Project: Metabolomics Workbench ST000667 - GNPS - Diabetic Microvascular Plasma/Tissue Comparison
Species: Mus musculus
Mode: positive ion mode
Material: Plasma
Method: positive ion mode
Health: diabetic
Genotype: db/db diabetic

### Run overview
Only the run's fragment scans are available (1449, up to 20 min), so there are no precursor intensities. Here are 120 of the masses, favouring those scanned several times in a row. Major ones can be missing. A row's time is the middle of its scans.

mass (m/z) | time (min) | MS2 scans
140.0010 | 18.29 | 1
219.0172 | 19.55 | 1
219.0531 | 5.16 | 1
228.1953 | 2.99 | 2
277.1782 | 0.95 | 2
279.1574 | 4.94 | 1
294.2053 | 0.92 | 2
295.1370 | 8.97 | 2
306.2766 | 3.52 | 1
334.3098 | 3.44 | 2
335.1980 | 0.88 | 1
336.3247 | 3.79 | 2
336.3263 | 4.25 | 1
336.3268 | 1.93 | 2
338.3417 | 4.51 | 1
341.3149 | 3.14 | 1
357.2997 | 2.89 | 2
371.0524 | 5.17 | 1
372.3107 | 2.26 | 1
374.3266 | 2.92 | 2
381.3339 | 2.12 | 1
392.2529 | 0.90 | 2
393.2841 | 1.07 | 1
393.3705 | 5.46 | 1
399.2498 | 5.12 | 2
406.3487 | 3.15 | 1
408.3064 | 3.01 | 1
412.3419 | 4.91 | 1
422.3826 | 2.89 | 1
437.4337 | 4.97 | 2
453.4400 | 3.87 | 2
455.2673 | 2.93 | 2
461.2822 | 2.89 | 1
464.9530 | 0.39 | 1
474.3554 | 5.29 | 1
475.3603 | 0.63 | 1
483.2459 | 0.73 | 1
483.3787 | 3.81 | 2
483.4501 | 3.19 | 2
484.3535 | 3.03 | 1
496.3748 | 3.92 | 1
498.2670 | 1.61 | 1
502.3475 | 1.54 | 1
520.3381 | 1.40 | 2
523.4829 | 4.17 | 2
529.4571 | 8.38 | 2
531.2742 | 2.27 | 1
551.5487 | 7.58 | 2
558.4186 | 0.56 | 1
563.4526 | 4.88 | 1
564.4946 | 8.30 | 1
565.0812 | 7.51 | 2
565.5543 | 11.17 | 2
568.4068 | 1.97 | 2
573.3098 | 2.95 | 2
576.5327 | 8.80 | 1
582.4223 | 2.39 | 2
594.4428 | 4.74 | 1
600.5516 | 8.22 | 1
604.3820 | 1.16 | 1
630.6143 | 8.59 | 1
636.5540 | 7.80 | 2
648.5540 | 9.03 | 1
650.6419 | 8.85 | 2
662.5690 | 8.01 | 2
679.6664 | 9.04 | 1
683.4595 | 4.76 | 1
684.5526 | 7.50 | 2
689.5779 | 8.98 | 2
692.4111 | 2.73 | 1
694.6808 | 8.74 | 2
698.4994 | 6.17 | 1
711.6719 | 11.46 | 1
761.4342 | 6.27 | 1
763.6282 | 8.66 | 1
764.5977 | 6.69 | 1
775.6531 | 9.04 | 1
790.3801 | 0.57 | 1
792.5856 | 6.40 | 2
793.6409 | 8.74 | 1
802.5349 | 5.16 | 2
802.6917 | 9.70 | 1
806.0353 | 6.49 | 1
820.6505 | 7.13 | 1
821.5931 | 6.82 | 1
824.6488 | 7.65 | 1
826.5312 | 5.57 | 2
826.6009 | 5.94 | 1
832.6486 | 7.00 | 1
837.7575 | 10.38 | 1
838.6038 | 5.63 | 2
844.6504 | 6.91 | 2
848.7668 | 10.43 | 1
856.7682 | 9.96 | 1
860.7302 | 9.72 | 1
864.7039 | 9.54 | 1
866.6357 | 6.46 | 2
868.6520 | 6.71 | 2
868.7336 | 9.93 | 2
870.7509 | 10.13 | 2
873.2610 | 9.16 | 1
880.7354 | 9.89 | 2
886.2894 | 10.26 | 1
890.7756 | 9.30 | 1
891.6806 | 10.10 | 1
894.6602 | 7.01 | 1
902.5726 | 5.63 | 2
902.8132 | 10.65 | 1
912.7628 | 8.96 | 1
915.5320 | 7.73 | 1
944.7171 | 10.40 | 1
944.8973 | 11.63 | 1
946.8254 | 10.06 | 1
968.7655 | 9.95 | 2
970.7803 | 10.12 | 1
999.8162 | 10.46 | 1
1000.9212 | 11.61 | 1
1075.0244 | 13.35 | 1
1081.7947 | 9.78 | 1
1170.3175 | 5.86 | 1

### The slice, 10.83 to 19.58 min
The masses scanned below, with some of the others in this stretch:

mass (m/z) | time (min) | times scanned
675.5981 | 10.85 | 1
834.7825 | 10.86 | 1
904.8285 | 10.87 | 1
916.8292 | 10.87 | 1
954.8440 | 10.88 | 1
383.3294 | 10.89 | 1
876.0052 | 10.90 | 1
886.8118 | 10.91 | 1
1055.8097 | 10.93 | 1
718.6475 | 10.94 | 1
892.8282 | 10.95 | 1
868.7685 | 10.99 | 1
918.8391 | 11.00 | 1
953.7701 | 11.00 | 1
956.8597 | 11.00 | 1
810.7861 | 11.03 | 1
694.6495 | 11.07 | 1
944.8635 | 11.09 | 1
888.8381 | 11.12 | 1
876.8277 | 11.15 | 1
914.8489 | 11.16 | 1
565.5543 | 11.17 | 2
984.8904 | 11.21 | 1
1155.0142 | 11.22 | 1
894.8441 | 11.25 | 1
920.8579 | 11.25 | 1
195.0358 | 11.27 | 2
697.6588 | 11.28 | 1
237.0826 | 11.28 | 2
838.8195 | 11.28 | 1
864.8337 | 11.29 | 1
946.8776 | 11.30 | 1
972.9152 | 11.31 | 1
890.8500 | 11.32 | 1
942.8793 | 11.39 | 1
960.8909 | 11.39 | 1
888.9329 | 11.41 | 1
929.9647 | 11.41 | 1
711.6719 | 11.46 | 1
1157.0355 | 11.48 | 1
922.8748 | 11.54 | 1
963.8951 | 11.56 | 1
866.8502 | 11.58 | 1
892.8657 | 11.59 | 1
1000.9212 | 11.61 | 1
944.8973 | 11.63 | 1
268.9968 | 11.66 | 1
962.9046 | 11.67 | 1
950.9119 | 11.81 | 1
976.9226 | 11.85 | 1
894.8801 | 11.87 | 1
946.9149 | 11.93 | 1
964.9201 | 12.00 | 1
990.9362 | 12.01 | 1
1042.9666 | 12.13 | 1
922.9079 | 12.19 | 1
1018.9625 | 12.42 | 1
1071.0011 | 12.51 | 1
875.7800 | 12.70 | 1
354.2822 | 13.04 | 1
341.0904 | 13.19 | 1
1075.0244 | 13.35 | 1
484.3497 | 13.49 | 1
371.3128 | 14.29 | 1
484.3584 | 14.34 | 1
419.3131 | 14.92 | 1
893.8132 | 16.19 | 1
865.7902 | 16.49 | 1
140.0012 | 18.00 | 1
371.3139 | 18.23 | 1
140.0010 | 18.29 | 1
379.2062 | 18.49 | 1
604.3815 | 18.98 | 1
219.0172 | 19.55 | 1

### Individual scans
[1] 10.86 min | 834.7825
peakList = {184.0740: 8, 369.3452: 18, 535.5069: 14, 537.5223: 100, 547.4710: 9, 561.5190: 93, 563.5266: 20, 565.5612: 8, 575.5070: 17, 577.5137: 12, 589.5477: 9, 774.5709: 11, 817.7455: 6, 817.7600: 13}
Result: Tentative composition C53H104NO5+. A better scan would help confirm this.

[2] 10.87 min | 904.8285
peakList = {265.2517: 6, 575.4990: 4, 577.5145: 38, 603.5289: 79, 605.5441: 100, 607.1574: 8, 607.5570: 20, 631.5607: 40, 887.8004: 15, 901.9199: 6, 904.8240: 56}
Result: Formula only (level 4): ion C57H110NO6+; adduct uncertain.
Peak assignments: 265.2517 C18H33O+ | 887.8004 C57H107O6+ (NH3 lost) | 904.8240 C57H110NO6+ precursor

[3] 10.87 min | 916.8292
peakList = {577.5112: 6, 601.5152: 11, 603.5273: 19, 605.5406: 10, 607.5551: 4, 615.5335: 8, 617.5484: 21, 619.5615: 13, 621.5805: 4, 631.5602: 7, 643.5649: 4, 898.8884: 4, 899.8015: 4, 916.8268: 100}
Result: The ion is C58H110NO6+. Confidence 1.00.
Peak assignments: 601.5152 C39H69O4+ | 605.5406 C38H71NO4+• | 615.5335 C40H71O4+ | 617.5484 C40H73O4+ | 621.5805 C40H77O4+ | 643.5649 C42H75O4+ | 899.8015 C58H107O6+ (NH3 lost) | 916.8268 C58H110NO6+ precursor

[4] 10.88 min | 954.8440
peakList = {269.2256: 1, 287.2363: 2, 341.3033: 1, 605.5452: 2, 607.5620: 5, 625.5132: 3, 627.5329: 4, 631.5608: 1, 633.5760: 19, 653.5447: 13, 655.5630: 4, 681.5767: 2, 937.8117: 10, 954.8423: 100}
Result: The ion is C61H112NO6+.

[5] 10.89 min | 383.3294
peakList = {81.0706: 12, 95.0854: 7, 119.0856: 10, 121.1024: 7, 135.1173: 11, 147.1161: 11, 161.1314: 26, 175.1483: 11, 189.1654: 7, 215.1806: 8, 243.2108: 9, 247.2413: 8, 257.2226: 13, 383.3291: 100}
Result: The ion is C27H43O+. Confidence 0.97. Likely class: Steroids and steroid derivatives.
Peak assignments: 81.0706 C6H9+ | 95.0854 C7H11+ | 119.0856 C9H11+ | 135.1173 C10H15+ | 147.1161 C11H15+ | 161.1314 C12H17+ | 175.1483 C13H19+ | 215.1806 C16H23+ (C11H20O lost) | 243.2108 C18H27+ (C9H16O lost) | 247.2413 C18H31+ (C9H12O lost) | 383.3291 C27H43O+ precursor
Possible structures for C27H42O [M+H]+ (probability): 8% CC(C=CC=C(C)C1CCC2C3CCC4CCCCC4(C)C3CCC12C)=CO | 3% CC(C)=CCC(=O)C(C)C1CCC2C3CC=C4CCCCC4(C)C3CCC12C | 89% other

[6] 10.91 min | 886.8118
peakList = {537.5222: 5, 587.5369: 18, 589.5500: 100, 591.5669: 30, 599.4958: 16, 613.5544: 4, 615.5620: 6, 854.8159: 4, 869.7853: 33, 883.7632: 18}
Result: The ion is C57H108NO5+. A better scan would help confirm this.

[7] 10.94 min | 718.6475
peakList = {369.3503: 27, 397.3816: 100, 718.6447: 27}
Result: Tentatively SE 29:1/20:4, CCC=CCC=CCC=CCC=CCCCCCCC(=O)OC1CCC2(C)C(=CCC3C2CCC2(C)C(C(C)CCC(CC)C(C)C)CCC32)C1 or a related isomer (C49H80O2, [M+NH4]+). Confidence 0.62.
Peak assignments: 369.3503 C27H45+ | 397.3816 C29H49+ | 718.6447 C49H84NO2+ precursor

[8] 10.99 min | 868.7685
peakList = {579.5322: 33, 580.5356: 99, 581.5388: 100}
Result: Tentative composition C53H103O8+. The selected precursor is its M+1 isotope peak.

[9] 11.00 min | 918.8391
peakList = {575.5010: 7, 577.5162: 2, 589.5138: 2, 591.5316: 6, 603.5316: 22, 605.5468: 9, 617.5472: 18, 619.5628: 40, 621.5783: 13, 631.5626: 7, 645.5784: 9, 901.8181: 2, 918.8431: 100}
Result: Tentative composition C58H112NO6+.
Peak assignments: 575.5010 C37H67O4+ | 577.5162 C37H69O4+ | 591.5316 C38H71O4+ | 603.5316 C39H71O4+ | 605.5468 C39H73O4+ | 617.5472 C40H73O4+ | 619.5628 C40H75O4+ | 621.5783 C40H77O4+ | 631.5626 C41H75O4+ | 645.5784 C42H77O4+ | 901.8181 C58H109O6+ (NH3 lost) | 918.8431 C58H112NO6+ precursor

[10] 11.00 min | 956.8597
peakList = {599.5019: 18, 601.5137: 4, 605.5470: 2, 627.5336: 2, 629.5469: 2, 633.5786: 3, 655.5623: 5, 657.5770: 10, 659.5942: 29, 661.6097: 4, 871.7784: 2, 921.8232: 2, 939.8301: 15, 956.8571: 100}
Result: The ion is C61H114NO6+. Confidence 1.00. Likely class: Glycerolipids.
Peak assignments: 599.5019 C39H67O4+ | 605.5470 C39H73O4+ | 627.5336 C41H71O4+ | 629.5469 C41H73O4+ | 633.5786 C41H77O4+ | 655.5623 C43H75O4+ | 659.5942 C43H79O4+ | 661.6097 C43H81O4+ | 871.7784 C56H103O6+ (C5H11N lost) | 921.8232 C61H109O5+ (H2O + NH3 lost) | 956.8571 C61H114NO6+ precursor

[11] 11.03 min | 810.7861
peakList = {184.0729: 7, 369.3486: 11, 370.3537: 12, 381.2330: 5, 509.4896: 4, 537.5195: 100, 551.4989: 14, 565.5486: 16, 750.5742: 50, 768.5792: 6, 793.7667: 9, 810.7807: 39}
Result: The ion is C51H104NO5+. A better scan would help confirm this.

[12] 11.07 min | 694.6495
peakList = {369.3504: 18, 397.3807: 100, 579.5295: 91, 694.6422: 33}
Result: [M+NH4]+ of C47H80O2: SE 29:1/18:2, CCCCCC=CCC=CCCCCCCCC(=O)OC1CCC2(C)C(=CCC3C2CCC2(C)C(C(C)CCC(CC)C(C)C)CCC32)C1, or an isomer much like it. Confidence 0.93. Likely class: Steroids and steroid derivatives.
Peak assignments: 369.3504 C27H45+ | 397.3807 C29H49+ | 694.6422 C47H84NO2+ precursor
Possible structures for C47H80O2 [M+NH4]+ (probability): 46% SE 29:1/18:2, CCCCCC=CCC=CCCCCCCCC(=O)OC1CCC2(C)C(=CCC3C2CCC2(C)C(C(C)CCC(CC)C(C)C)CCC32)C1 | 9% CCCCCC1CC1CC1CC1CCCCCCCC(=O)OC1CCC2(C)C(=CCC3C2CCC2(C)C(C(C)CCCC(C)C)CCC32)C1 | 45% other

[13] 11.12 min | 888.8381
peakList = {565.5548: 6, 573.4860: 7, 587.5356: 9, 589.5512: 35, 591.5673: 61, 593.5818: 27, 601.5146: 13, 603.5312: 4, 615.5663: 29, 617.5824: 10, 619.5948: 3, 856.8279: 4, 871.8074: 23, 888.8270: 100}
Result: Tentative composition C57H110NO5+. A better scan would help confirm this.

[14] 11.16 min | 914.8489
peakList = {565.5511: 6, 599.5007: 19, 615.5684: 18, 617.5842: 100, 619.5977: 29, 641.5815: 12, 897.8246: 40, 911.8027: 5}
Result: Tentative composition C59H112NO5+. Another ion of the same compound would help confirm this. Confidence 0.85.
Peak assignments: 615.5684 C41H75O3+ | 617.5842 C41H77O3+ | 897.8246 C59H109O5+ (NH3 lost)

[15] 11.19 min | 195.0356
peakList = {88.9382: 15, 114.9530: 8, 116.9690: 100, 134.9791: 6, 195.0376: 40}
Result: Likely inorganic or metal-containing ion. Confidence 0.80.

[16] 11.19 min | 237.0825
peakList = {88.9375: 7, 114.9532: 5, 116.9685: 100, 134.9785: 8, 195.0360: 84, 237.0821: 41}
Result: Likely inorganic or metal-containing ion. Confidence 0.93.

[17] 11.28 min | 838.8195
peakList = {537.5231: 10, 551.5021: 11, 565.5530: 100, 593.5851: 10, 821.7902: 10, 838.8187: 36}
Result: Tentative composition C53H108NO5+.
Peak assignments: 537.5231 C35H69O3+ | 565.5530 C37H73O3+ | 593.5851 C39H77O3+ | 821.7902 C53H105O5+ (NH3 lost) | 838.8187 C53H108NO5+ precursor

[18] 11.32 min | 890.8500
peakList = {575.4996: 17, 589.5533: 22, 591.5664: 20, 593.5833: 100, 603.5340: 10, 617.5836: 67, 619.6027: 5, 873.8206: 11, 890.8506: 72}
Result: Tentative composition C57H112NO5+.
Peak assignments: 589.5533 C39H73O3+ | 593.5833 C39H77O3+ | 617.5836 C41H77O3+ | 619.6027 C41H79O3+ | 890.8506 C57H112NO5+ precursor

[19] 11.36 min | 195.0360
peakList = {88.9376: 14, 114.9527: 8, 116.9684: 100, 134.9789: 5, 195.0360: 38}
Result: Likely inorganic or metal-containing ion. Confidence 0.80.

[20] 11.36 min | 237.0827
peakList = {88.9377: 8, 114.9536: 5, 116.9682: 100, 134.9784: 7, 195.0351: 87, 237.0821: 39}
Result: Likely inorganic or metal-containing ion. Confidence 0.93.

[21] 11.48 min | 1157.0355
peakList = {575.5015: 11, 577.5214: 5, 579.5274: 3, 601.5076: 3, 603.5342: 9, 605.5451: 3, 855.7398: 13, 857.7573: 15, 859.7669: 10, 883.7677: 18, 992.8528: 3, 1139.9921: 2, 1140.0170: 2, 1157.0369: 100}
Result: The ion is C73H138NO8+. Confidence 0.97. Likely class: Glycerolipids.
Peak assignments: 855.7398 C55H99O6+ | 857.7573 C55H101O6+ | 859.7669 C54H101NO6+• | 883.7677 C56H101NO6+• | 1140.0170 C73H135O8+ (NH3 lost) | 1157.0369 C73H138NO8+ precursor

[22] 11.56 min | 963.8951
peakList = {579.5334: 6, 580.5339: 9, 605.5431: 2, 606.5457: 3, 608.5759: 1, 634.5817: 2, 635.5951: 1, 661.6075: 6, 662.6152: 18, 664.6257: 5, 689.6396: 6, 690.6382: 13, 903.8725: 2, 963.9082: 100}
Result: Tentative composition C60H119N2O6+. Another ion of the same compound would help confirm this. Confidence 0.73.
Peak assignments: 579.5334 C37H71O4+ | 580.5339 C36H70NO4+ | 605.5431 C34H73N2O6+ | 606.5457 C38H72NO4+ | 635.5951 C41H79O4+ | 661.6075 C38H81N2O6+ | 664.6257 C42H82NO4+ | 690.6382 C44H84NO4+ | 903.8725 C59H115O5+ (CH4N2O lost) | 963.9082 C60H119N2O6+ precursor

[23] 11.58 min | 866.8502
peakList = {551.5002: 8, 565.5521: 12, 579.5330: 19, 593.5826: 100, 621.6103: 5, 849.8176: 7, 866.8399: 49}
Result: Tentative composition C55H112NO5+.
Peak assignments: 565.5521 C37H73O3+ | 593.5826 C39H77O3+

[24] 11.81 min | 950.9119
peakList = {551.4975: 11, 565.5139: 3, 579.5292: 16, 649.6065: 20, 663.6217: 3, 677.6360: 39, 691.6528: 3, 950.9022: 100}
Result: The ion is best explained as C60H120NO6+.

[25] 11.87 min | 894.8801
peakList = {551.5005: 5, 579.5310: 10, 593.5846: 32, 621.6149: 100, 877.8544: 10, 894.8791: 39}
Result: Tentative composition C57H116NO5+.
Peak assignments: 593.5846 C39H77O3+ | 621.6149 C41H81O3+ | 877.8544 C57H113O5+ (NH3 lost) | 894.8791 C57H116NO5+ precursor

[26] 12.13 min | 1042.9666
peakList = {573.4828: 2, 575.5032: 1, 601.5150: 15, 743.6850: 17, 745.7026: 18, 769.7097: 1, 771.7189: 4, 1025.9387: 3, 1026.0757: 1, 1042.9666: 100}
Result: Tentative composition C67H128NO6+.
Peak assignments: 575.5032 C37H67O4+ | 601.5150 C39H69O4+ | 745.7026 C49H93O4+ | 769.7097 C51H93O4+ | 771.7189 C51H95O4+ | 1042.9666 C67H128NO6+ precursor

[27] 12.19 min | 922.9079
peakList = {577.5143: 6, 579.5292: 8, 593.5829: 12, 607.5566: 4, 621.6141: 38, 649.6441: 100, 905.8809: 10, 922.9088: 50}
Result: Tentative: TG O-56:0 (C59H116O5, [M+NH4]+). Sum composition; the individual chains are not resolved.
Peak assignments: 593.5829 C39H77O3+ | 621.6141 C41H81O3+ | 922.9088 C59H120NO5+ precursor

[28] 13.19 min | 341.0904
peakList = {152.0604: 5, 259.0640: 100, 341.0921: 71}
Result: Formula candidates: C13H17N4O5S+, score 0.19.

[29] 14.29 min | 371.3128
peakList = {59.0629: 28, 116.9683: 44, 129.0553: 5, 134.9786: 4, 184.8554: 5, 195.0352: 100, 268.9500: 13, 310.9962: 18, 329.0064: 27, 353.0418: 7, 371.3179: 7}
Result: Tentative composition C22H43O4+. This spectrum alone may not be enough to confirm it. Some main peaks are unassigned, so the spectrum may be mixed.

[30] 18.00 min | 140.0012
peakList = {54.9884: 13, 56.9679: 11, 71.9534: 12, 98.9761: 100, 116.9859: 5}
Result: Likely inorganic or metal-containing ion. Confidence 0.80.

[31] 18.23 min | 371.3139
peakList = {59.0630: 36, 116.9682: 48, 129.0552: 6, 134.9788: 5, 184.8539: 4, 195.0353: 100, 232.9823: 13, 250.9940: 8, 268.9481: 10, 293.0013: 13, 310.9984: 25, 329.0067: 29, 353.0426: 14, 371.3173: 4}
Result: Tentative composition C22H43O4+. This spectrum alone may not be enough to confirm it. Some main peaks are unassigned, so the spectrum may be mixed.

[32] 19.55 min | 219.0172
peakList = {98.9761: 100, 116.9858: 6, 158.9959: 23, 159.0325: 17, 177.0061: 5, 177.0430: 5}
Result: Likely metal adduct ion. Confidence 0.66.

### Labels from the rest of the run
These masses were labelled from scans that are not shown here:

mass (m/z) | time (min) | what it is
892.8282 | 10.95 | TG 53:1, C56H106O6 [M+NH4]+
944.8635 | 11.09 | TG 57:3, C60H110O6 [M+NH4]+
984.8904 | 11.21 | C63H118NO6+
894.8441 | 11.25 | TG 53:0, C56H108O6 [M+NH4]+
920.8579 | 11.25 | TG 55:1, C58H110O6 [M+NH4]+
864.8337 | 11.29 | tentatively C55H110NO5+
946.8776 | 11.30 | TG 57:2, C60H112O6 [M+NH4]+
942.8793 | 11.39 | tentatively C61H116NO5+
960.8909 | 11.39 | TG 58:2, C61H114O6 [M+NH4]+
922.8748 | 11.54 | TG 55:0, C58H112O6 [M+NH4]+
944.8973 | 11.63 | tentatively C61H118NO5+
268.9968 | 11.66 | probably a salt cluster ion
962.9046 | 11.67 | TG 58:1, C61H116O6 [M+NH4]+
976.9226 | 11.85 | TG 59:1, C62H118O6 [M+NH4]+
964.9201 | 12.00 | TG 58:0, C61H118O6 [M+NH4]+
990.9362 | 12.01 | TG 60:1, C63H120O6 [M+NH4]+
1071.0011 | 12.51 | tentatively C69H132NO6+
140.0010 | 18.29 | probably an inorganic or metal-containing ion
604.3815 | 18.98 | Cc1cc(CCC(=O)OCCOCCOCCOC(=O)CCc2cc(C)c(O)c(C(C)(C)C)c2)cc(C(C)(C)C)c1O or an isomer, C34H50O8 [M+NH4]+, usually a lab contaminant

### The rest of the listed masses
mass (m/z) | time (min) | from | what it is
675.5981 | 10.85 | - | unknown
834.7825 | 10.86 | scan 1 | tentatively C53H104NO5+
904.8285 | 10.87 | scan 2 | C57H110NO6+
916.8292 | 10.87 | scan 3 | C58H110NO6+
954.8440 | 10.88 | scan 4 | probably C61H112NO6+
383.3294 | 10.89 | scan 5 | C27H43O+
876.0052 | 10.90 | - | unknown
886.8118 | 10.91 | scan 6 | probably C57H108NO5+
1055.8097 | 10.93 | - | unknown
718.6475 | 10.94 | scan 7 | tentatively SE 29:1/20:4 or an isomer, C49H80O2 [M+NH4]+
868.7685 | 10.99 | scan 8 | perhaps an isotope peak of C53H103O8+
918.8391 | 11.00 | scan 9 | tentatively C58H112NO6+
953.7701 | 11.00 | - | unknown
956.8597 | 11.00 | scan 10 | C61H114NO6+
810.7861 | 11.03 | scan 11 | probably C51H104NO5+
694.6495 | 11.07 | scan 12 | SE 29:1/18:2 or an isomer, C47H80O2 [M+NH4]+
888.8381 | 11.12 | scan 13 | tentatively C57H110NO5+
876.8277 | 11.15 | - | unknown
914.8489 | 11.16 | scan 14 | tentatively C59H112NO5+
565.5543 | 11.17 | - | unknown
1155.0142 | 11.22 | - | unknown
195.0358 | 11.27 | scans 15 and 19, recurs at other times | probably an inorganic or metal-containing ion (perhaps background, or a peak's tail)
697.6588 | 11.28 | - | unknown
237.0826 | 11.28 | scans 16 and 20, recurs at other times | probably an inorganic or metal-containing ion (perhaps background, or a peak's tail)
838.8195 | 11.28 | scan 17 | tentatively C53H108NO5+
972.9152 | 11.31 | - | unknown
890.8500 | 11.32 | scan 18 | tentatively C57H112NO5+
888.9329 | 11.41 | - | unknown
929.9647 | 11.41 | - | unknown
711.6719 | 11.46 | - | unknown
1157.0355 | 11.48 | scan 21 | C73H138NO8+
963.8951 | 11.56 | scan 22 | tentatively C60H119N2O6+
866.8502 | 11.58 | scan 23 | tentatively C55H112NO5+
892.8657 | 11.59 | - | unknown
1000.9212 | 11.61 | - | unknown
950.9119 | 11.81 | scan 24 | C60H120NO6+
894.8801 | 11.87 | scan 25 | tentatively C57H116NO5+
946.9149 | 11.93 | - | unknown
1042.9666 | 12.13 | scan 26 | tentatively C67H128NO6+
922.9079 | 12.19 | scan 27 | tentatively TG O-56:0 or an isomer, C59H116O5 [M+NH4]+
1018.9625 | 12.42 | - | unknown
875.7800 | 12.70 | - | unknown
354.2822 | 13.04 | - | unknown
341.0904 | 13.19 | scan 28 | unknown
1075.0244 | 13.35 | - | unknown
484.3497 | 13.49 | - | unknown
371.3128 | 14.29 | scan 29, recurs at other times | tentatively C22H43O4+ (the spectrum may be mixed) (perhaps background, or a peak's tail)
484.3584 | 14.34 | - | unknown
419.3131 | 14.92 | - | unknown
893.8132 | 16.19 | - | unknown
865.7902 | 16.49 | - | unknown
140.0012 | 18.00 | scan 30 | probably an inorganic or metal-containing ion
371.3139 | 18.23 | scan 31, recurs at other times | tentatively C22H43O4+ (the spectrum may be mixed) (perhaps background, or a peak's tail)
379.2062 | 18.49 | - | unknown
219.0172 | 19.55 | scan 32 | probably a metal adduct ion